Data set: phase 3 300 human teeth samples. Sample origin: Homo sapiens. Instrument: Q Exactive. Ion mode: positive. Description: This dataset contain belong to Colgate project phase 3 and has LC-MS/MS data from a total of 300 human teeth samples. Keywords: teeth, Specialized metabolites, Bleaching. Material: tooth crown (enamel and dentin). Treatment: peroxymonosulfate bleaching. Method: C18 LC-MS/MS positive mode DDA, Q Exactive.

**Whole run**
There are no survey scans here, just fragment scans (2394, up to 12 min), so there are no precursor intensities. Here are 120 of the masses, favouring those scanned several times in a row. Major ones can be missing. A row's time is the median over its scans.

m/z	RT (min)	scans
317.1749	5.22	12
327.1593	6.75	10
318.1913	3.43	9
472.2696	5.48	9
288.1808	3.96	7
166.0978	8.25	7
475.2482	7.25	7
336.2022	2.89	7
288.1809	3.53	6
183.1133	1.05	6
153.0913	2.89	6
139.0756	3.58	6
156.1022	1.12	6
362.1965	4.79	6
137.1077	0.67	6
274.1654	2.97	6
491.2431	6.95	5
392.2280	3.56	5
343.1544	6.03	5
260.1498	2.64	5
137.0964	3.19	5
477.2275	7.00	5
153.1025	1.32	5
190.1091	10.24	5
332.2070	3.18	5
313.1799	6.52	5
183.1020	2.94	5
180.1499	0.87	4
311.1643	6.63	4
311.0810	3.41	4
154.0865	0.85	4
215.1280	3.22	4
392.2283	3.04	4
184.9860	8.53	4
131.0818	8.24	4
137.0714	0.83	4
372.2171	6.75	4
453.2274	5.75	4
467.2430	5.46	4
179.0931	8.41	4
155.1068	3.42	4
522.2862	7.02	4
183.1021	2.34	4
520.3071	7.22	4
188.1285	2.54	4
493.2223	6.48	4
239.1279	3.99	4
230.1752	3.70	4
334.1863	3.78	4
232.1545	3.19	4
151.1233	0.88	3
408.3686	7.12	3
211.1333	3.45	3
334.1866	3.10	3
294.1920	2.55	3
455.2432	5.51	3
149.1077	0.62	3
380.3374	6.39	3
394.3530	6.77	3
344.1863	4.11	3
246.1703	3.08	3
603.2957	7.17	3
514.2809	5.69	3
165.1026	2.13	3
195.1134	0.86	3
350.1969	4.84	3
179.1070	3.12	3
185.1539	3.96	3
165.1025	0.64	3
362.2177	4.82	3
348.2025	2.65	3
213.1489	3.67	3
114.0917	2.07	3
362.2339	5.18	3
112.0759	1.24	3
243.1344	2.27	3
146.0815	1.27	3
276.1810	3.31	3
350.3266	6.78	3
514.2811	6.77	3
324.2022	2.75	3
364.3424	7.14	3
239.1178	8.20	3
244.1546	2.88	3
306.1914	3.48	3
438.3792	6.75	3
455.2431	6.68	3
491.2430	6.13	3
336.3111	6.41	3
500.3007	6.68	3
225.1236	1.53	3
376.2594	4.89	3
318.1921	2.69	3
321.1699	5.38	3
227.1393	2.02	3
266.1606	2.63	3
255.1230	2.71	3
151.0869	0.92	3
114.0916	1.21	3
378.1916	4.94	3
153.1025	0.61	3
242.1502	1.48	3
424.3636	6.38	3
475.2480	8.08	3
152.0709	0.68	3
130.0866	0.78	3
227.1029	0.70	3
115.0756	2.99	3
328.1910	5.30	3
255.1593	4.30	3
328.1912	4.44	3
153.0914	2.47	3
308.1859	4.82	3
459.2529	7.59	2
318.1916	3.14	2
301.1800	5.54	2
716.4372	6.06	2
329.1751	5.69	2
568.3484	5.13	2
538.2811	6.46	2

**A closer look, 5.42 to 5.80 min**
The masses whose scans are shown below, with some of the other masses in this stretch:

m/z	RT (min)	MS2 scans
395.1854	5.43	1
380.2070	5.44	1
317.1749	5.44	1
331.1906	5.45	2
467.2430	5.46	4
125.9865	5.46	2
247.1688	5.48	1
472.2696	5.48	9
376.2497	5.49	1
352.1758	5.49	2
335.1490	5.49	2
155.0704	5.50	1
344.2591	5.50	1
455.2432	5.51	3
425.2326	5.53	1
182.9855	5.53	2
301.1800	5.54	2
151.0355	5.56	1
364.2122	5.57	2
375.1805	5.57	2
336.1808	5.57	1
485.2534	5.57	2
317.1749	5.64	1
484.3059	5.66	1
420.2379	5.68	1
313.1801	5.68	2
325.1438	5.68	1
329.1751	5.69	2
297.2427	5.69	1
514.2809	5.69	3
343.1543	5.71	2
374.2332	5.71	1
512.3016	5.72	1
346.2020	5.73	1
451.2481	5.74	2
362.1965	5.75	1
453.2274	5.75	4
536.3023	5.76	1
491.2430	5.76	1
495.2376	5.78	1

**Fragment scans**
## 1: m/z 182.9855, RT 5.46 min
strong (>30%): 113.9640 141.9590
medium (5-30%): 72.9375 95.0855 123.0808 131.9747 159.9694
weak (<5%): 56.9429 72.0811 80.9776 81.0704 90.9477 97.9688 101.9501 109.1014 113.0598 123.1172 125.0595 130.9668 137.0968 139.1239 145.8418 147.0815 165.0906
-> Likely inorganic or metal-containing ion.

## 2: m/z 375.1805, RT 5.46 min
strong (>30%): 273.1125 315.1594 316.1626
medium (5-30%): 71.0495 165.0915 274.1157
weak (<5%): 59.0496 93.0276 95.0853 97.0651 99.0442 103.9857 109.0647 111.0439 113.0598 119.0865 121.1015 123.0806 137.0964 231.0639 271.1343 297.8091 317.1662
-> Likely formula C21H26O6 ([M+H]+, ion C21H27O6+).
Peak formulas, by exact mass:
71.0495: C4H7O+
113.0598: C6H9O2+
165.0915: C10H13O2+
273.1125: C16H17O4+
315.1594: C19H23O4+ (loss of C2H4O2)

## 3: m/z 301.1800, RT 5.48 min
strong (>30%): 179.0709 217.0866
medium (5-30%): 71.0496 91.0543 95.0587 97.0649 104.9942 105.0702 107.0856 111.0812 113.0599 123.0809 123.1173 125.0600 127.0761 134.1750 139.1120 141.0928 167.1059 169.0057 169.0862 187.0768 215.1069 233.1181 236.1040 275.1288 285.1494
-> Tentative composition C19H25O3+.
Peak formulas, by exact mass:
71.0496: C4H7O+
91.0543: C7H7+
97.0649: C6H9O+
105.0702: C8H9+
107.0856: C8H11+
111.0812: C7H11O+
113.0599: C6H9O2+
123.1173: C9H15+
125.0600: C7H9O2+
127.0761: C7H11O2+
139.1120: C9H15O+
169.0862: C9H13O3+
179.0709: C10H11O3+
187.0768: C12H11O2+
215.1069: C14H15O2+ (loss of C5H10O)
217.0866: C13H13O3+ (loss of C6H12)
233.1181: C14H17O3+ (loss of C5H8)
285.1494: C18H21O3+ (loss of CH4)
Candidates, with the chance of each:
4% CC1=CC2c3c(cc(C)c(C(=O)O)c3C)OC(C)(C)C2CC1 as [M+H]+
4% COc1cc(O)c(C(C)=O)c(O)c1C1C=C(C)CCC1C(C)C as [M+H-H2O]+
3% COc1cc(C(C)=O)cc2c1OC1(C)CCC(O)C(C)(C)C1C2 as [M+H-H2O]+
89% none of these

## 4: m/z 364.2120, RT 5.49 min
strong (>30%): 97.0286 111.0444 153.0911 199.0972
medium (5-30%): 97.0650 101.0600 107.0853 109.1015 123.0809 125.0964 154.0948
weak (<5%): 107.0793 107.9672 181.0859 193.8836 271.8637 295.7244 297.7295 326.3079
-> Tentative composition C20H30NO5+.
Peak formulas, by exact mass:
97.0286: C5H5O2+
97.0650: C6H9O+
101.0600: C5H9O2+
107.0853: C8H11+
109.1015: C8H13+
111.0444: C6H7O2+
125.0964: C8H13O+
153.0911: C9H13O2+
181.0859: C10H13O3+
199.0972: C10H15O4+

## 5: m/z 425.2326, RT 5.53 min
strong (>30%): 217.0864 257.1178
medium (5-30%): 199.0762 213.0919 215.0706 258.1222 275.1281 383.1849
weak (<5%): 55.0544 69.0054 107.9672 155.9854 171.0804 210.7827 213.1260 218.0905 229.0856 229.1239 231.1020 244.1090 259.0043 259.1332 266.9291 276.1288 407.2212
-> Likely formula C26H32O5 ([M+H]+, ion C26H33O5+).
Peak formulas, by exact mass:
199.0762: C13H11O2+
213.0919: C14H13O2+
215.0706: C13H11O3+
217.0864: C13H13O3+
231.1020: C14H15O3+
257.1178: C16H17O3+
275.1281: C16H19O4+
383.1849: C23H27O5+ (loss of C3H6)

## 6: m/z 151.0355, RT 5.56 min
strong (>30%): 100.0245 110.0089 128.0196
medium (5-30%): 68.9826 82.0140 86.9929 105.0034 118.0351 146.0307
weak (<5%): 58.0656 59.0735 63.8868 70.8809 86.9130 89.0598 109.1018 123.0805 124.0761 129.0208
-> Probably not a sample metabolite as such: magnesium adduct ion, MgC5H7N2O2+.

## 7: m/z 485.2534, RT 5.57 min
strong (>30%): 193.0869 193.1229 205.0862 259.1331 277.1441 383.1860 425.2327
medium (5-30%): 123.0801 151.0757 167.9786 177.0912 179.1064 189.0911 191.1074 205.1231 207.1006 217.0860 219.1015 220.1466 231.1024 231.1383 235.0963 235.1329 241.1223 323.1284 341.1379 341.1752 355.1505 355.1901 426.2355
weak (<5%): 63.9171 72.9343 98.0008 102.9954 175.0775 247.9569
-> Likely formula C28H36O7 ([M+H]+, ion C28H37O7+).
Peak formulas, by exact mass:
151.0757: C9H11O2+
177.0912: C11H13O2+
179.1064: C11H15O2+
189.0911: C12H13O2+
191.1074: C12H15O2+
193.0869: C11H13O3+
193.1229: C12H17O2+
205.0862: C12H13O3+
205.1231: C13H17O2+
217.0860: C13H13O3+
219.1015: C13H15O3+
220.1466: C14H20O2+•
231.1024: C14H15O3+
231.1383: C15H19O2+
235.0963: C13H15O4+
235.1329: C14H19O3+
241.1223: C16H17O2+
259.1331: C16H19O3+
277.1441: C16H21O4+
323.1284: C20H19O4+
341.1752: C21H25O4+
355.1901: C22H27O4+
383.1860: C23H27O5+
425.2327: C26H33O5+ (loss of C2H4O2)
Candidates for C28H36O7 [M+H]+, with the chance of each:
39% CCCc1c(OCCCOc2ccc(C(C)=O)c(OC)c2CCC)ccc2c1OC(C(=O)O)CC2
61% none of these

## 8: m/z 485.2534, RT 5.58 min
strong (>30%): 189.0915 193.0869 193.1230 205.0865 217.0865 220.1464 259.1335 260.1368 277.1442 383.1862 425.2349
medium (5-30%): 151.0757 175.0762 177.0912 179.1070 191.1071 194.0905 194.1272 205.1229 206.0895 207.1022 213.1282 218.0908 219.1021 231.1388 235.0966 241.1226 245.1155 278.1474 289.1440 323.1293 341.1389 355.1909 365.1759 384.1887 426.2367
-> Likely formula C28H36O7 ([M+H]+, ion C28H37O7+).
Peak formulas, by exact mass:
151.0757: C9H11O2+
175.0762: C11H11O2+
177.0912: C11H13O2+
179.1070: C11H15O2+
189.0915: C12H13O2+
191.1071: C12H15O2+
193.0869: C11H13O3+
193.1230: C12H17O2+
205.0865: C12H13O3+
205.1229: C13H17O2+
207.1022: C12H15O3+
213.1282: C15H17O+
217.0865: C13H13O3+
219.1021: C13H15O3+
220.1464: C14H20O2+•
231.1388: C15H19O2+
235.0966: C13H15O4+
241.1226: C16H17O2+
259.1335: C16H19O3+
277.1442: C16H21O4+
289.1440: C17H21O4+
323.1293: C20H19O4+
341.1389: C20H21O5+
355.1909: C22H27O4+
365.1759: C23H25O4+
383.1862: C23H27O5+
Candidates for C28H36O7 [M+H]+, with the chance of each:
39% CCCc1c(OCCCOc2ccc(C(C)=O)c(OC)c2CCC)ccc2c1OC(C(=O)O)CC2
61% none of these

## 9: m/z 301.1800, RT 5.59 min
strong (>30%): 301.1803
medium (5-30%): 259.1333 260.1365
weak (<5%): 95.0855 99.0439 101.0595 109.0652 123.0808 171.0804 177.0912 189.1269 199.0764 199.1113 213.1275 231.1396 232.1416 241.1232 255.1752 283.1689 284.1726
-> Composition C19H25O3+; not identified further. Class: Prenol lipids.
Peak formulas, by exact mass:
95.0855: C7H11+
99.0439: C5H7O2+
101.0595: C5H9O2+
109.0652: C7H9O+
171.0804: C12H11O+
177.0912: C11H13O2+
189.1269: C13H17O+
199.0764: C13H11O2+
199.1113: C14H15O+
213.1275: C15H17O+ (loss of C4H8O2)
241.1232: C16H17O2+ (loss of C3H8O)
255.1752: C18H23O+ (loss of CH2O2)
259.1333: C16H19O3+ (loss of C3H6)
301.1803: precursor

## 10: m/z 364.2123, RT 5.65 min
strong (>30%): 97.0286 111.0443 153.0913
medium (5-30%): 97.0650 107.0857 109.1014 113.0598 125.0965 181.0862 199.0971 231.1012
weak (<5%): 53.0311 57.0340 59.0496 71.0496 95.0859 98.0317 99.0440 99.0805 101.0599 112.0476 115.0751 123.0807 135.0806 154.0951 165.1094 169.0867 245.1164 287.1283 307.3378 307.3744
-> Tentative composition C20H30NO5+.
Peak formulas, by exact mass:
95.0859: C7H11+
97.0286: C5H5O2+
97.0650: C6H9O+
101.0599: C5H9O2+
107.0857: C8H11+
109.1014: C8H13+
111.0443: C6H7O2+
113.0598: C6H9O2+
125.0965: C8H13O+
153.0913: C9H13O2+
181.0862: C10H13O3+
199.0971: C10H15O4+
231.1012: C14H15O3+

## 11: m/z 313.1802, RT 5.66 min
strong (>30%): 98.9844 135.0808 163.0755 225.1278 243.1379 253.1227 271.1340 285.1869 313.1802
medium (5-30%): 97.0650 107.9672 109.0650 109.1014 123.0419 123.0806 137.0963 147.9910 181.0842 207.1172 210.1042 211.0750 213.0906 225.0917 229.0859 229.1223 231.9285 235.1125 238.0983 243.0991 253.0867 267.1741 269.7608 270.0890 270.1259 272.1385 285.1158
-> Likely formula C20H24O3 ([M+H]+, ion C20H25O3+).
Peak formulas, by exact mass:
97.0650: C6H9O+
109.0650: C7H9O+
109.1014: C8H13+
135.0808: C9H11O+
137.0963: C9H13O+
163.0755: C10H11O2+
207.1172: C16H15+
211.0750: C14H11O2+
213.0906: C14H13O2+
225.0917: C15H13O2+ (loss of C5H12O)
225.1278: C16H17O+ (loss of C4H8O2)
229.0859: C14H13O3+ (loss of C6H12)
229.1223: C15H17O2+ (loss of C5H8O)
235.1125: C17H15O+
243.1379: C16H19O2+ (loss of C4H6O)
253.1227: C17H17O2+ (loss of C3H8O)
267.1741: C19H23O+ (loss of CH2O2)
271.1340: C17H19O3+ (loss of C3H6)
313.1802: precursor

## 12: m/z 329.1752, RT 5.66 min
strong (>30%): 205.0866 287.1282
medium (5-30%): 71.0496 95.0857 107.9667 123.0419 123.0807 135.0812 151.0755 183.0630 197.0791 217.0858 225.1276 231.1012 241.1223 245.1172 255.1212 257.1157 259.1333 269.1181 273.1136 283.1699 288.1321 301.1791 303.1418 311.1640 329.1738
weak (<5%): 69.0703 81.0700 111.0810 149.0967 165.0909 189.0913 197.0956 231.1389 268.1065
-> Composition C20H25O4+; not identified further.
Peak formulas, by exact mass:
69.0703: C5H9+
71.0496: C4H7O+
81.0700: C6H9+
95.0857: C7H11+
111.0810: C7H11O+
135.0812: C9H11O+
149.0967: C10H13O+
151.0755: C9H11O2+
165.0909: C10H13O2+
189.0913: C12H13O2+
197.0956: C14H13O+
205.0866: C12H13O3+
217.0858: C13H13O3+
225.1276: C16H17O+
231.1012: C14H15O3+ (loss of C6H10O)
231.1389: C15H19O2+ (loss of C5H6O2)
241.1223: C16H17O2+ (loss of C4H8O2)
245.1172: C15H17O3+ (loss of C5H8O)
259.1333: C16H19O3+ (loss of C4H6O)
269.1181: C17H17O3+ (loss of C3H8O)
273.1136: C16H17O4+ (loss of C4H8)
283.1699: C19H23O2+ (loss of CH2O2)
287.1282: C17H19O4+ (loss of C3H6)
311.1640: C20H23O3+ (loss of H2O)
329.1738: precursor

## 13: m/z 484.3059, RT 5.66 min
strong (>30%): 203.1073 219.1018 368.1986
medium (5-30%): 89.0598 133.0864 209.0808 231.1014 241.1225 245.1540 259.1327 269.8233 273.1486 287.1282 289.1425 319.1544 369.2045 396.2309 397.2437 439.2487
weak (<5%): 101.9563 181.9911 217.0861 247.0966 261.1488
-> Neutral losses: C2H7N to 439.2487. Fragments with one fitting formula: 133.0864 C6H13O3+, 89.0598 C4H9O2+.

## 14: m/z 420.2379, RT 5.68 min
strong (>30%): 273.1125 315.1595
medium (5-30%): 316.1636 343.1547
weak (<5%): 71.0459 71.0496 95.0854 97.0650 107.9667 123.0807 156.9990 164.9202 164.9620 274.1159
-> Formula candidates: C23H34NO6+, score 0.66. Assuming C23H34NO6+: peaks explained: 343.1547 C20H23O5+, 315.1595 C19H23O4+, 273.1125 C16H17O4+.

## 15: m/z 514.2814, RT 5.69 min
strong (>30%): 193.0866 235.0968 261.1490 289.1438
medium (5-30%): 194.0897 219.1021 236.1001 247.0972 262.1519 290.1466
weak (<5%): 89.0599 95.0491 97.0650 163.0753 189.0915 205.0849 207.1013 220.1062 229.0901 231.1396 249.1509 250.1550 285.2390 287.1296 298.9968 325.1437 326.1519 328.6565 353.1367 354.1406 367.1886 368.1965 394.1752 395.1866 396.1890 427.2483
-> Tentative composition C29H40NO7+.
Peak formulas, by exact mass:
193.0866: C11H13O3+
219.1021: C13H15O3+
235.0968: C13H15O4+
247.0972: C14H15O4+
261.1490: C16H21O3+
289.1438: C17H21O4+
395.1866: C24H27O5+

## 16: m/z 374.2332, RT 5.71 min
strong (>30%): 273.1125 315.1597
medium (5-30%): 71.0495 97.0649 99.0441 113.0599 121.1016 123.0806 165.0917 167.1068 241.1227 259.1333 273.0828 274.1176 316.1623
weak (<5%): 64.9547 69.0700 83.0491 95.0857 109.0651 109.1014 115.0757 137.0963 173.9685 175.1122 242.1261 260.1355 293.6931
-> Tentative composition C22H32NO4+.
Peak formulas, by exact mass:
71.0495: C4H7O+
97.0649: C6H9O+
99.0441: C5H7O2+
109.0651: C7H9O+
113.0599: C6H9O2+
115.0757: C6H11O2+
121.1016: C9H13+
137.0963: C9H13O+
165.0917: C10H13O2+
167.1068: C10H15O2+
241.1227: C16H17O2+
259.1333: C16H19O3+
273.1125: C16H17O4+
315.1597: C19H23O4+ (loss of C3H9N)

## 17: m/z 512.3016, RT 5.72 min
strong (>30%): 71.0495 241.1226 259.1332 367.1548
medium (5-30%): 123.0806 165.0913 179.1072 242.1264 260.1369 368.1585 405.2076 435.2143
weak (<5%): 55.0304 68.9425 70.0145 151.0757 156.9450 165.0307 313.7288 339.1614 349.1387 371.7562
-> Tentative composition C30H42NO6+.
Peak formulas, by exact mass:
71.0495: C4H7O+
151.0757: C9H11O2+
165.0913: C10H13O2+
179.1072: C11H15O2+
241.1226: C16H17O2+
259.1332: C16H19O3+
367.1548: C22H23O5+

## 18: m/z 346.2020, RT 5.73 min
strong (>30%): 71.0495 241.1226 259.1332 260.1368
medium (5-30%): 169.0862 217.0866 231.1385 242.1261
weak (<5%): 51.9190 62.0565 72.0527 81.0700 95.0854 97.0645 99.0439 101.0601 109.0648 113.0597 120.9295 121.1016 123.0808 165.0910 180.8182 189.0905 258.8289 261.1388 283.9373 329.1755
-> Tentative composition C20H28NO4+.
Peak formulas, by exact mass:
71.0495: C4H7O+
95.0854: C7H11+
97.0645: C6H9O+
101.0601: C5H9O2+
113.0597: C6H9O2+
169.0862: C9H13O3+
217.0866: C13H13O3+
231.1385: C15H19O2+
241.1226: C16H17O2+
259.1332: C16H19O3+ (loss of C4H9NO)
Candidates for C20H24O4 [M+NH4]+, with the chance of each:
7% (4-butanoyloxy-2,3-dimethylnaphthalen-1-yl) butanoate, CCCC(=O)Oc1c(C)c(C)c(OC(=O)CCC)c2ccccc12
6% Cc1c(C)c(OC(=O)C(C)C)c2ccccc2c1OC(=O)C(C)C
3% CCc1cc(OC(=O)C(C)C)c2ccccc2c1OC(=O)C(C)C
84% none of these

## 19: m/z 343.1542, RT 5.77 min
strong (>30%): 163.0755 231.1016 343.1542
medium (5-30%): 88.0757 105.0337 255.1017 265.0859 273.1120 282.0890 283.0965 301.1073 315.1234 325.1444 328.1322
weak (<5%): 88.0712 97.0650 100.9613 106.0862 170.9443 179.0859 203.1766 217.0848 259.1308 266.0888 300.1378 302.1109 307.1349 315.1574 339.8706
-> Composition C20H23O5+; not identified further.
Peak formulas, by exact mass:
97.0650: C6H9O+
105.0337: C7H5O+
163.0755: C10H11O2+
179.0859: C14H11+
231.1016: C14H15O3+
255.1017: C16H15O3+ (loss of C4H8O2)
265.0859: C17H13O3+
273.1120: C16H17O4+ (loss of C4H6O)
282.0890: C17H14O4+•
283.0965: C17H15O4+ (loss of C3H8O)
301.1073: C17H17O5+ (loss of C3H6)
315.1234: C18H19O5+ (loss of C2H4)
325.1444: C20H21O4+ (loss of H2O)
328.1322: C19H20O5+•
343.1542: precursor

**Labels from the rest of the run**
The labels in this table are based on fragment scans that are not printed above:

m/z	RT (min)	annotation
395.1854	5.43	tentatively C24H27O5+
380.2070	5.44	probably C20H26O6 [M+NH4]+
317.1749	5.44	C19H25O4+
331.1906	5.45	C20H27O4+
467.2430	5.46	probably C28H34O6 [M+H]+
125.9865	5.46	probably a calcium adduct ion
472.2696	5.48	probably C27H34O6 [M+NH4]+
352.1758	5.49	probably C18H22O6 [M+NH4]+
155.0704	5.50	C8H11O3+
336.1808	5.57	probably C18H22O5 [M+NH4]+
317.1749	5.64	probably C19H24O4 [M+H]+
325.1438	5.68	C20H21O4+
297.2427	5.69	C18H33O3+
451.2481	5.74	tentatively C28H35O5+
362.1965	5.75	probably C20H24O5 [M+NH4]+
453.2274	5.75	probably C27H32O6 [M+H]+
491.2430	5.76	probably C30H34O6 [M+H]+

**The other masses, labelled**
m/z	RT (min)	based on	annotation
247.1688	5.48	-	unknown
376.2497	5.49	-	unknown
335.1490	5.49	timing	probably [M+H]+ of the molecule that gives 352.1758 (C18H22O6)
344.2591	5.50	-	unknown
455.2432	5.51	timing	probably [M+H]+ of the molecule that gives 472.2696 (C27H34O6)
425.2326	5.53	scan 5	probably C26H32O5 [M+H]+
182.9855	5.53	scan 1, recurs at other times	probably an inorganic or metal-containing ion (perhaps background, or a peak's tail)
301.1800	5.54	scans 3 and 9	tentatively C19H25O3+
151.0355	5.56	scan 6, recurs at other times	probably a magnesium adduct ion (perhaps background, or a peak's tail)
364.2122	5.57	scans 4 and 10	tentatively C20H30NO5+
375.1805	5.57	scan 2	probably C21H26O6 [M+H]+
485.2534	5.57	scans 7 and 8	probably C28H36O7 [M+H]+
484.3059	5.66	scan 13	unknown
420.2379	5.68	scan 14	unknown
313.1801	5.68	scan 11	probably C20H24O3 [M+H]+
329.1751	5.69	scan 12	C20H25O4+
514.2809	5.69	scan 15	tentatively C29H40NO7+
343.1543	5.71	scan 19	C20H23O5+
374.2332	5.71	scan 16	tentatively C22H32NO4+
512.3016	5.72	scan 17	tentatively C30H42NO6+
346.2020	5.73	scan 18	tentatively C20H28NO4+
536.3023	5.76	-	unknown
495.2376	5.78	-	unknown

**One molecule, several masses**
- At 5.48 min, 2 masses probably come from one molecule, C27H34O6: 472.2696 [M+NH4]+ and 455.2432 [M+H]+.
- At 5.49 min, 2 masses probably come from one molecule, C18H22O6: 352.1758 [M+NH4]+ and 335.1490 [M+H]+.